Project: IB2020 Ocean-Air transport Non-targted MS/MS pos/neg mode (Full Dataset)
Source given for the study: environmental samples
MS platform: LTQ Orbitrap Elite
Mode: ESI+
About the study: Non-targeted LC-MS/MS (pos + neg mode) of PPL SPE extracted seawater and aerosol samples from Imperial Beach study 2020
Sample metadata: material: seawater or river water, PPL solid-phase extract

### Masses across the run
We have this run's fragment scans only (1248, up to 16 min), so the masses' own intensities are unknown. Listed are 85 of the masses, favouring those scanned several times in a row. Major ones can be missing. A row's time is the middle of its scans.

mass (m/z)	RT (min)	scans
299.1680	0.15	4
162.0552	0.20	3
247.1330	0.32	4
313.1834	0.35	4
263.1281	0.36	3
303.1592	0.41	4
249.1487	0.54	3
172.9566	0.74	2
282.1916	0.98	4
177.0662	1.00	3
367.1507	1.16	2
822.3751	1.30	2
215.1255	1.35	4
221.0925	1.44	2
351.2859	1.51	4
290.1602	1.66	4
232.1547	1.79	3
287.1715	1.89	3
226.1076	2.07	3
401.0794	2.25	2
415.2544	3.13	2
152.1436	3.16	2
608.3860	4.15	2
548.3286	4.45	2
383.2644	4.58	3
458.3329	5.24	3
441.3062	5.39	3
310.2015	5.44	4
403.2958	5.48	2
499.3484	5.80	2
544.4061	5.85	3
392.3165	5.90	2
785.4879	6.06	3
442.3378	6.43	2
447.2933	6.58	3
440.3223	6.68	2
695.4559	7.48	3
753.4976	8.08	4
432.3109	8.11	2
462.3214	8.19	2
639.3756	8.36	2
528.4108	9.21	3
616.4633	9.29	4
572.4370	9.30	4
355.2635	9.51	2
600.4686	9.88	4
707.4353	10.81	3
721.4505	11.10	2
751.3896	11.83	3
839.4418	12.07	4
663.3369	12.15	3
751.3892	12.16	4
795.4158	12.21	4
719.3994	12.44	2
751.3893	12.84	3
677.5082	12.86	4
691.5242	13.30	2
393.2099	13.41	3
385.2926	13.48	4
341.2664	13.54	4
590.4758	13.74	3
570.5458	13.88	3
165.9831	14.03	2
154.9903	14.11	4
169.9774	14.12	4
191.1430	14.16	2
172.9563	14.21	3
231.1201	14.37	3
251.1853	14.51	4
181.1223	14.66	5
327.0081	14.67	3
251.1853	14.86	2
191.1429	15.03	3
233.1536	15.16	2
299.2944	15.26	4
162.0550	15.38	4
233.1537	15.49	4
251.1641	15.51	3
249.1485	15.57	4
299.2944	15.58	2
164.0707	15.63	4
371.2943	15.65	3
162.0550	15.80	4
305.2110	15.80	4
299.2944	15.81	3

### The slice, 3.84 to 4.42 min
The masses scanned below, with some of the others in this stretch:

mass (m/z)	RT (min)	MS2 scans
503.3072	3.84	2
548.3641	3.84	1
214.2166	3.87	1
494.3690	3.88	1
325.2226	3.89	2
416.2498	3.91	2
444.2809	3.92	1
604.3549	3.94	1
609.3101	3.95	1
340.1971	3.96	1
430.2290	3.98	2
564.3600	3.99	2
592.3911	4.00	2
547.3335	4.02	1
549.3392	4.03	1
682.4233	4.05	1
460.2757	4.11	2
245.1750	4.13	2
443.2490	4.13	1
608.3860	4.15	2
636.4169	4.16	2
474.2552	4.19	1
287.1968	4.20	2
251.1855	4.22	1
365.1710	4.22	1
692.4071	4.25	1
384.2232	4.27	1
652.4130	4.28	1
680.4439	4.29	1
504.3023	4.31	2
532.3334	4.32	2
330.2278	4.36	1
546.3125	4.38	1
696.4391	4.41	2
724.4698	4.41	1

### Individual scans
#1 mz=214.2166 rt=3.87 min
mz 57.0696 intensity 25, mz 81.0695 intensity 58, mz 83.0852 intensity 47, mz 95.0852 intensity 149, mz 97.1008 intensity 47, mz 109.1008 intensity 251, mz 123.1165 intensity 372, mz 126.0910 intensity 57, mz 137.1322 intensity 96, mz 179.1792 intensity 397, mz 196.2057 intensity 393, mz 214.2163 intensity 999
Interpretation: Ion formula C13H28NO+; adduct and structure open. (p = 1.00).
Fragment ions:
  57.0696: C4H9+
  81.0695: C6H9+
  83.0852: C6H11+
  95.0852: C7H11+
  97.1008: C7H13+
  109.1008: C8H13+
  137.1322: C10H17+
  179.1792: C13H23+ loss of H2O + NH3
  196.2057: C13H26N+ loss of H2O
  214.2163: C13H28NO+ precursor

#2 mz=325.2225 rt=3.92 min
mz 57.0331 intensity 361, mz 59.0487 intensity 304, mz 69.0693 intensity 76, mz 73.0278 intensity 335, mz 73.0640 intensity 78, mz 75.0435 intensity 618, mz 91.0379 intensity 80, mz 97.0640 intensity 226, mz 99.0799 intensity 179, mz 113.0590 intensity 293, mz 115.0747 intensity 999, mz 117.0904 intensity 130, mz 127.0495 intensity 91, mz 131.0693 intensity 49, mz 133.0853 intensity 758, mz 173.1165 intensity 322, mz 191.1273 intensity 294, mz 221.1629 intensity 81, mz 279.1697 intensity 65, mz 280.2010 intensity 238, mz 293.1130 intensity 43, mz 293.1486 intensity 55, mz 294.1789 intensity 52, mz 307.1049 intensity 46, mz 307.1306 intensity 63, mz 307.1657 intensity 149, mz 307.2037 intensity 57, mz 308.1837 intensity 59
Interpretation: Likely formula C15H32O7 ([M+H]+, ion C15H33O7+). (p = 0.95).
Fragment ions:
  57.0331: C3H5O+
  59.0487: C3H7O+
  69.0693: C5H9+
  73.0278: C3H5O2+
  73.0640: C4H9O+
  75.0435: C3H7O2+
  91.0379: C3H7O3+
  97.0640: C6H9O+
  99.0799: C6H11O+
  113.0590: C6H9O2+
  115.0747: C6H11O2+
  117.0904: C6H13O2+
  131.0693: C6H11O3+
  133.0853: C6H13O3+
  173.1165: C9H17O3+
  191.1273: C9H19O4+
Possible structures for C15H32O7 [M+H]+ (probability):
  CC(O)COCC(COCC(C)OCC(C)O)OCC(C)O: 0.12
  CC(O)COC(C)COCC(O)COC(C)COC(C)CO: 0.05
  something else: 0.83

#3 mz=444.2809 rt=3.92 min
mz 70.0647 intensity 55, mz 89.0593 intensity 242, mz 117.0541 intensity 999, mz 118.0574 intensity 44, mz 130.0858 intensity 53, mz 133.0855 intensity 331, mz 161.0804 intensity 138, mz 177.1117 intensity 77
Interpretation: Likely formula C19H38O10 ([M+NH4]+, ion C19H42NO10+). (p = 0.94).
Fragment ions:
  89.0593: C4H9O2+
  117.0541: C5H9O3+
  133.0855: C6H13O3+
  161.0804: C7H13O4+
  177.1117: C8H17O4+

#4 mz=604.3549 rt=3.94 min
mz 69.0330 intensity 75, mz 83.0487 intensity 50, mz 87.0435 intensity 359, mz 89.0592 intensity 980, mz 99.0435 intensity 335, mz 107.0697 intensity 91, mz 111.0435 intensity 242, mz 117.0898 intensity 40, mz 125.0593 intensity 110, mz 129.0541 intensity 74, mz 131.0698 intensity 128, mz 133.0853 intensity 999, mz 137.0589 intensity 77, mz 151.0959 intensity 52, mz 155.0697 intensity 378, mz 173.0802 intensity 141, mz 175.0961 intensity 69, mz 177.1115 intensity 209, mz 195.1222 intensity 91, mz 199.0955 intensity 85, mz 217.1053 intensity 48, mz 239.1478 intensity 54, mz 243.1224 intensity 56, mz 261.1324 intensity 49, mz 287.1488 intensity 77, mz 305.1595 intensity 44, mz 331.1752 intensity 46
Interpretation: Likely formula C26H50O14 ([M+NH4]+, ion C26H54NO14+). (p = 0.96).
Fragment ions:
  69.0330: C4H5O+
  83.0487: C5H7O+
  87.0435: C4H7O2+
  89.0592: C4H9O2+
  99.0435: C5H7O2+
  107.0697: C4H11O3+
  111.0435: C6H7O2+
  117.0898: C6H13O2+
  125.0593: C7H9O2+
  129.0541: C6H9O3+
  131.0698: C6H11O3+
  133.0853: C6H13O3+
  137.0589: C8H9O2+
  151.0959: C6H15O4+
  155.0697: C8H11O3+
  173.0802: C8H13O4+
  175.0961: C8H15O4+
  177.1115: C8H17O4+
  195.1222: C8H19O5+
  199.0955: C10H15O4+
  217.1053: C10H17O5+
  239.1478: C10H23O6+
  243.1224: C12H19O5+
  261.1324: C12H21O6+
  287.1488: C14H23O6+

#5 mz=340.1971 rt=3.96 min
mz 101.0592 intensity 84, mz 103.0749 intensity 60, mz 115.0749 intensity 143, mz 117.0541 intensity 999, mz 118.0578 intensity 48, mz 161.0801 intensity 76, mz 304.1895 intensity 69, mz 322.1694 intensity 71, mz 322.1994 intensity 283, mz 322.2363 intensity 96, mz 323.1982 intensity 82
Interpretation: Likely formula C14H26O8 ([M+NH4]+, ion C14H30NO8+). (p = 0.90).
Fragment ions:
  101.0592: C5H9O2+
  103.0749: C5H11O2+
  115.0749: C6H11O2+
  117.0541: C5H9O3+
  161.0801: C7H13O4+
Possible structures for C14H26O8 [M+NH4]+ (probability):
  CCOC(=O)CCOCCOCCOCCOCCC(=O)O: 0.19
  CCOC(=O)CCOCCOCCOCCOCC(=O)OC: 0.13
  something else: 0.68

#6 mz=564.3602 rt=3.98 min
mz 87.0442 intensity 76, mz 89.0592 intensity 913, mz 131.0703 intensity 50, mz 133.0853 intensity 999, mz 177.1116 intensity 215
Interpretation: [M+NH4]+ of C24H50O13. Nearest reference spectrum dodecaethylene glycol, O(CCOCCO)CCOCCOCCOCCOCCOCCOCCOCCOCCOCCO; the fit is partial, so an isomer is as likely.
Fragment ions:
  87.0442: C4H7O2+
  89.0592: C4H9O2+
  131.0703: C6H11O3+
  133.0853: C6H13O3+
  177.1116: C8H17O4+

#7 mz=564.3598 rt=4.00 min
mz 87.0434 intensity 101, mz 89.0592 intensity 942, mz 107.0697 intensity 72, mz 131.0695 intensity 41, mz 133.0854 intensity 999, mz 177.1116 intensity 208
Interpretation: Formula C24H50O13, ion [M+NH4]+. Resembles dodecaethylene glycol (OCCOCCOCCOCCOCCOCCOCCOCCOCCOCCOCCOCCO) but not peak for peak; possibly an isomer.
Fragment ions:
  87.0434: C4H7O2+
  89.0592: C4H9O2+
  131.0695: C6H11O3+
  133.0854: C6H13O3+
  177.1116: C8H17O4+

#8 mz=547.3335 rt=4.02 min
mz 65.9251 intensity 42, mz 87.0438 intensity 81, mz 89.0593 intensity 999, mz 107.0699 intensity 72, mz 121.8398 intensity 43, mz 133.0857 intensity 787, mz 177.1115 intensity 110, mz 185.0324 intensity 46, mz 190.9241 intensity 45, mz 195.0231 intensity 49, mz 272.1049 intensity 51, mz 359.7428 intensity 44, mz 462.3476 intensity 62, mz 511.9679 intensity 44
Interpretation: Comes out with scan 6, and together they fit one molecule, C24H50O13, as [M+NH4]+ there and [M+H]+ here. [M+H]+ of C24H50O13, probably dodecaethylene glycol, OCCOCCOCCOCCOCCOCCOCCOCCOCCOCCOCCOCCO. (p = 0.82). Class: Organooxygen compounds.
Fragment ions:
  87.0438: C4H7O2+
  89.0593: C4H9O2+
  107.0699: C4H11O3+
  133.0857: C6H13O3+
  177.1115: C8H17O4+
Possible structures for C24H50O13 [M+H]+ (probability):
  dodecaethylene glycol, OCCOCCOCCOCCOCCOCCOCCOCCOCCOCCOCCOCCO: 0.82
  something else: 0.18

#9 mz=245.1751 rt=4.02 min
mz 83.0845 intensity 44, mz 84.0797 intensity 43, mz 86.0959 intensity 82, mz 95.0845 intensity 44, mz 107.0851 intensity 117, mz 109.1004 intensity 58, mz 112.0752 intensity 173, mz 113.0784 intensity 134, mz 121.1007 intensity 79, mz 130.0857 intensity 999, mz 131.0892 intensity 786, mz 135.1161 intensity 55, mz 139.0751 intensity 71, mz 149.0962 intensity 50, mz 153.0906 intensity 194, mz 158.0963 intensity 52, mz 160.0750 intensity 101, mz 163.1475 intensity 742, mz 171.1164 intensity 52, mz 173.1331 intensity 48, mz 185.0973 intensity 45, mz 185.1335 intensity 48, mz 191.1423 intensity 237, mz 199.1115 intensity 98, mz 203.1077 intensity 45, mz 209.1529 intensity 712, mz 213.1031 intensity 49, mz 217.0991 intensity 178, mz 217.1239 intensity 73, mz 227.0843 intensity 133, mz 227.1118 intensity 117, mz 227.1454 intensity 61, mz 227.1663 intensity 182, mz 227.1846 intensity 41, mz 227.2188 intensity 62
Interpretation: Best ion formula, uncertain: C13H25O4+. The call may need more than this one scan.

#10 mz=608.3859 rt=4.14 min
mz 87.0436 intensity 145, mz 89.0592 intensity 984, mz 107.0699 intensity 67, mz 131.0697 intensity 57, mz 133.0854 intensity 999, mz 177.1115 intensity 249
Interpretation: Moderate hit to HO-PEG13-OH, OCCOCCOCCOCCOCCOCCOCCOCCOCCOCCOCCOCCOCCO; C26H54O14 as [M+NH4]+. The formula is firmer than the structure.
Fragment ions:
  87.0436: C4H7O2+
  89.0592: C4H9O2+
  133.0854: C6H13O3+
  177.1115: C8H17O4+

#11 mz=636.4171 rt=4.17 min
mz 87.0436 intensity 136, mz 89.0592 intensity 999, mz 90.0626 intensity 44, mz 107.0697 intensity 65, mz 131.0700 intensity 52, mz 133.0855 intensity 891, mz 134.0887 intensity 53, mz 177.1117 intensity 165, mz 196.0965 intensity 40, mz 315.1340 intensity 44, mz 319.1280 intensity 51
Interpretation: Likely formula C28H58O14 ([M+NH4]+, ion C28H62NO14+). (p = 0.93).
Fragment ions:
  87.0436: C4H7O2+
  89.0592: C4H9O2+
  107.0697: C4H11O3+
  131.0700: C6H11O3+
  133.0855: C6H13O3+
  177.1117: C8H17O4+
  196.0965: C10H14NO3+
Possible structures for C28H58O14 [M+NH4]+ (probability):
  CCOCCOCCOCCOCCOCCOCCOCCOCCOCCOCCOCCOCCOCCO: 0.19
  OCCOCCOCCOCCOCCOCCOCCCCOCCOCCOCCOCCOCCOCCO (in silico): 0.13
  something else: 0.68

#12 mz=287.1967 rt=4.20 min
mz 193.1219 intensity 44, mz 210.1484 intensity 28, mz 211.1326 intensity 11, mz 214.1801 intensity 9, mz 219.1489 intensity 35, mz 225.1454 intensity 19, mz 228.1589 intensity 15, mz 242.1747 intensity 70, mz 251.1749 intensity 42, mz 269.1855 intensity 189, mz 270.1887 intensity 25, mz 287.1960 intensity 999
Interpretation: Ion formula C14H27N2O4+; adduct and structure open. (p = 0.99).
Fragment ions:
  193.1219: C12H17O2+
  210.1484: C12H20NO2+ loss of C2H7NO2
  211.1326: C12H19O3+ loss of C2H8N2O
  214.1801: C12H24NO2+ loss of C2H3NO2
  219.1489: C13H19N2O+
  228.1589: C12H22NO3+ loss of C2H5NO
  242.1747: C13H24NO3+ loss of CH3NO
  251.1749: C14H23N2O2+ loss of 2 H2O
  269.1855: C14H25N2O3+ loss of H2O
  287.1960: C14H27N2O4+ precursor

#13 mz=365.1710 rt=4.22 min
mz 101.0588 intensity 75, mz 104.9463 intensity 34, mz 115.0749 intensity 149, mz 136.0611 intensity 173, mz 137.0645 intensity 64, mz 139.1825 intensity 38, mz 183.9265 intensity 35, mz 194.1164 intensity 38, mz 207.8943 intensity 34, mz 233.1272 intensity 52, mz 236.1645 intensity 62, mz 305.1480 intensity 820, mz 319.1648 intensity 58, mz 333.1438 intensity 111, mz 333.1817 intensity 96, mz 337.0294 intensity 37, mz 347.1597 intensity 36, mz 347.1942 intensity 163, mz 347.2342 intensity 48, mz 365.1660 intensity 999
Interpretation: Ion formula C18H25N2O6+; adduct and structure open. (p = 0.95).
Fragment ions:
  101.0588: C5H9O2+
  115.0749: C6H11O2+
  194.1164: C11H16NO2+
  233.1272: C13H17N2O2+
  236.1645: C14H22NO2+
  305.1480: C16H21N2O4+ loss of C2H4O2
  319.1648: C17H23N2O4+ loss of CH2O2
  333.1438: C17H21N2O5+ loss of CH4O
  347.1597: C18H23N2O5+ loss of H2O
  365.1660: C18H25N2O6+ precursor

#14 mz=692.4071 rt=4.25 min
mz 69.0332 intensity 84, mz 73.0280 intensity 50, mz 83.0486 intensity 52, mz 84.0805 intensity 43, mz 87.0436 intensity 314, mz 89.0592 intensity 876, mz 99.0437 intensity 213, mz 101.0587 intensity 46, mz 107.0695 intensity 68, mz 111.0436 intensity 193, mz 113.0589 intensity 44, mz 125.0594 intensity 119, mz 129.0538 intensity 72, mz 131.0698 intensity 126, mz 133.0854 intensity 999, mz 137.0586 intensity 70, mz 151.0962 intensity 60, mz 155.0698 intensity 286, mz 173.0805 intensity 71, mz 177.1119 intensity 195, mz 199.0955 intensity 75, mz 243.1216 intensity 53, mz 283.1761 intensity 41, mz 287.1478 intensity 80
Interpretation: Likely formula C30H58O16 ([M+NH4]+, ion C30H62NO16+). (p = 0.95).
Fragment ions:
  69.0332: C4H5O+
  73.0280: C3H5O2+
  83.0486: C5H7O+
  87.0436: C4H7O2+
  89.0592: C4H9O2+
  99.0437: C5H7O2+
  101.0587: C5H9O2+
  107.0695: C4H11O3+
  111.0436: C6H7O2+
  113.0589: C6H9O2+
  125.0594: C7H9O2+
  129.0538: C6H9O3+
  131.0698: C6H11O3+
  133.0854: C6H13O3+
  137.0586: C8H9O2+
  151.0962: C6H15O4+
  155.0698: C8H11O3+
  173.0805: C8H13O4+
  177.1119: C8H17O4+
  199.0955: C10H15O4+
  243.1216: C12H19O5+
  287.1478: C14H23O6+

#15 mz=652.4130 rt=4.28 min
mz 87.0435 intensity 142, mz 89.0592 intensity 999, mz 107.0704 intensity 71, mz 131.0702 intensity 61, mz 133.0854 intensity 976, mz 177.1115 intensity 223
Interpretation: [M+NH4]+ of C28H58O15. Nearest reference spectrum HO-PEG14-OH, OCCOCCOCCOCCOCCOCCOCCOCCOCCOCCOCCOCCOCCOCCO; the fit is partial, so an isomer is as likely.
Fragment ions:
  87.0435: C4H7O2+
  89.0592: C4H9O2+
  131.0702: C6H11O3+
  133.0854: C6H13O3+
  177.1115: C8H17O4+

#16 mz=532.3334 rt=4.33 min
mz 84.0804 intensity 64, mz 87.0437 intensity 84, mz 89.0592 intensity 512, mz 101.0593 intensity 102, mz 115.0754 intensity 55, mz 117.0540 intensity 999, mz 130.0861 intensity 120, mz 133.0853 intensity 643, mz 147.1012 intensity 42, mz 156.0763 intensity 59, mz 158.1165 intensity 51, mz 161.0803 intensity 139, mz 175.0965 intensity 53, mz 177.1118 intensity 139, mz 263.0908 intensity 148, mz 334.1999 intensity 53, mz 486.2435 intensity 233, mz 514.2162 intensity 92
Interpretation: Likely formula C23H46O12 ([M+NH4]+, ion C23H50NO12+). (p = 0.93). Class: Carboxylic acids and derivatives.
Fragment ions:
  87.0437: C4H7O2+
  89.0592: C4H9O2+
  101.0593: C5H9O2+
  115.0754: C6H11O2+
  117.0540: C5H9O3+
  133.0853: C6H13O3+
  147.1012: C7H15O3+
  158.1165: C8H16NO2+
  161.0803: C7H13O4+
  175.0965: C8H15O4+
  177.1118: C8H17O4+
  263.0908: C14H15O5+

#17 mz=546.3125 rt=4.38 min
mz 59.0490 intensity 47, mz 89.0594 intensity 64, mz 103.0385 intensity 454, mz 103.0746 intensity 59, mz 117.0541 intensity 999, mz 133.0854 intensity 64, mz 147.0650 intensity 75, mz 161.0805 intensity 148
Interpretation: Likely formula C23H44O13 ([M+NH4]+, ion C23H48NO13+). (p = 0.99).
Fragment ions:
  59.0490: C3H7O+
  89.0594: C4H9O2+
  103.0385: C4H7O3+
  103.0746: C5H11O2+
  117.0541: C5H9O3+
  133.0854: C6H13O3+
  147.0650: C6H11O4+
  161.0805: C7H13O4+
Possible structures for C23H44O13 [M+NH4]+ (probability):
  CCOC(=O)COCCOCCOCCOCCOCCOCCOCCOCCOCC(=O)OC (in silico): 0.13
  COC(=O)CCOCCOCCOCCOCCOCCOCCOCCOCCOCC(=O)OC: 0.08
  COC(=O)COCCOCCOCCOCCOCCOCCOCCOCCOCCOC(C)=O: 0.06
  CCOC(=O)CCOCCOCCOCCOCCOCCOCCOCCOCCOCC(=O)O: 0.04
  COC(=O)CCOCCOCCOCCOCCOCCOCCOCCOCCOCCC(=O)O: 0.03
  something else: 0.66

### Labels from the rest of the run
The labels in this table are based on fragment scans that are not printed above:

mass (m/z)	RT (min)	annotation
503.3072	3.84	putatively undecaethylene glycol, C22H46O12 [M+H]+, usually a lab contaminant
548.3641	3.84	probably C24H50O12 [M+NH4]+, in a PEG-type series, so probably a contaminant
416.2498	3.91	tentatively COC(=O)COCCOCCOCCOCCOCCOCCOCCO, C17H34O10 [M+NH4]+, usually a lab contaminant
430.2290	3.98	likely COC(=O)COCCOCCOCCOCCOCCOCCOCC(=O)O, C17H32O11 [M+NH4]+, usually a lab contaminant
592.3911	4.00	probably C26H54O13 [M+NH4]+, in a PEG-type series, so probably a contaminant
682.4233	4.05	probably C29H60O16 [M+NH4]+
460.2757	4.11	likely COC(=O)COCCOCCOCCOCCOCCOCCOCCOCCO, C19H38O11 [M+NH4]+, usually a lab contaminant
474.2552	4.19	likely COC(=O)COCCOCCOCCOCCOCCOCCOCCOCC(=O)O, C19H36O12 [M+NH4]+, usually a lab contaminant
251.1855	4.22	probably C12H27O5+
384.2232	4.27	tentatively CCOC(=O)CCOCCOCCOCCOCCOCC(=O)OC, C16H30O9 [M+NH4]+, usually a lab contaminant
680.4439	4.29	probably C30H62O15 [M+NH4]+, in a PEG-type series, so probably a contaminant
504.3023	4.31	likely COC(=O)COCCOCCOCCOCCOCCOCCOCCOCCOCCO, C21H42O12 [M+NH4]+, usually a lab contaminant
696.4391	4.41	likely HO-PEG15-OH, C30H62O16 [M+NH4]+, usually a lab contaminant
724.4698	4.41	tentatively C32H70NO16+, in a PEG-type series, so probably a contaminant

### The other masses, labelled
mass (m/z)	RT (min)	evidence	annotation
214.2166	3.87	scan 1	C13H28NO+
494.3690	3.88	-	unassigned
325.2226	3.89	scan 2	probably C15H32O7 [M+H]+
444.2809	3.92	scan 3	probably C19H38O10 [M+NH4]+
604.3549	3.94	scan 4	probably C26H50O14 [M+NH4]+
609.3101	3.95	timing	probably [M+Na]+ of the molecule that gives 604.3549 (C26H50O14)
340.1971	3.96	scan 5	probably C14H26O8 [M+NH4]+, in a PEG-type series, so probably a contaminant
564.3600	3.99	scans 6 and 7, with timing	probably [M+NH4]+ of the molecule that gives 547.3335 (likely dodecaethylene glycol), usually a lab contaminant
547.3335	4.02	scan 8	likely dodecaethylene glycol, C24H50O13 [M+H]+, usually a lab contaminant
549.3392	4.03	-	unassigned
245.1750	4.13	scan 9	tentatively C13H25O4+
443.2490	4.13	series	probably an ethoxylated polymer, in a series 44.026 Da apart in neutral mass
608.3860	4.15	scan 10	tentatively HO-PEG13-OH or an isomer, C26H54O14 [M+NH4]+, usually a lab contaminant
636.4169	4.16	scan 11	probably C28H58O14 [M+NH4]+, in a PEG-type series, so probably a contaminant
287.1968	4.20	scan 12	C14H27N2O4+
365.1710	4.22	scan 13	C18H25N2O6+
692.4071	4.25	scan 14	probably C30H58O16 [M+NH4]+
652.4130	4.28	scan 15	tentatively HO-PEG14-OH or an isomer, C28H58O15 [M+NH4]+, usually a lab contaminant
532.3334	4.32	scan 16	probably C23H46O12 [M+NH4]+
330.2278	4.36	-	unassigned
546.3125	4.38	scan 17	probably C23H44O13 [M+NH4]+

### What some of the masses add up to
- At 3.94 min, 2 masses probably come from one molecule, C26H50O14: 604.3549 [M+NH4]+ and 609.3101 [M+Na]+.
- At 4.02 min, 2 masses probably come from one molecule, likely dodecaethylene glycol (C24H50O13), usually a lab contaminant: 547.3335 [M+H]+ and 564.3600 [M+NH4]+.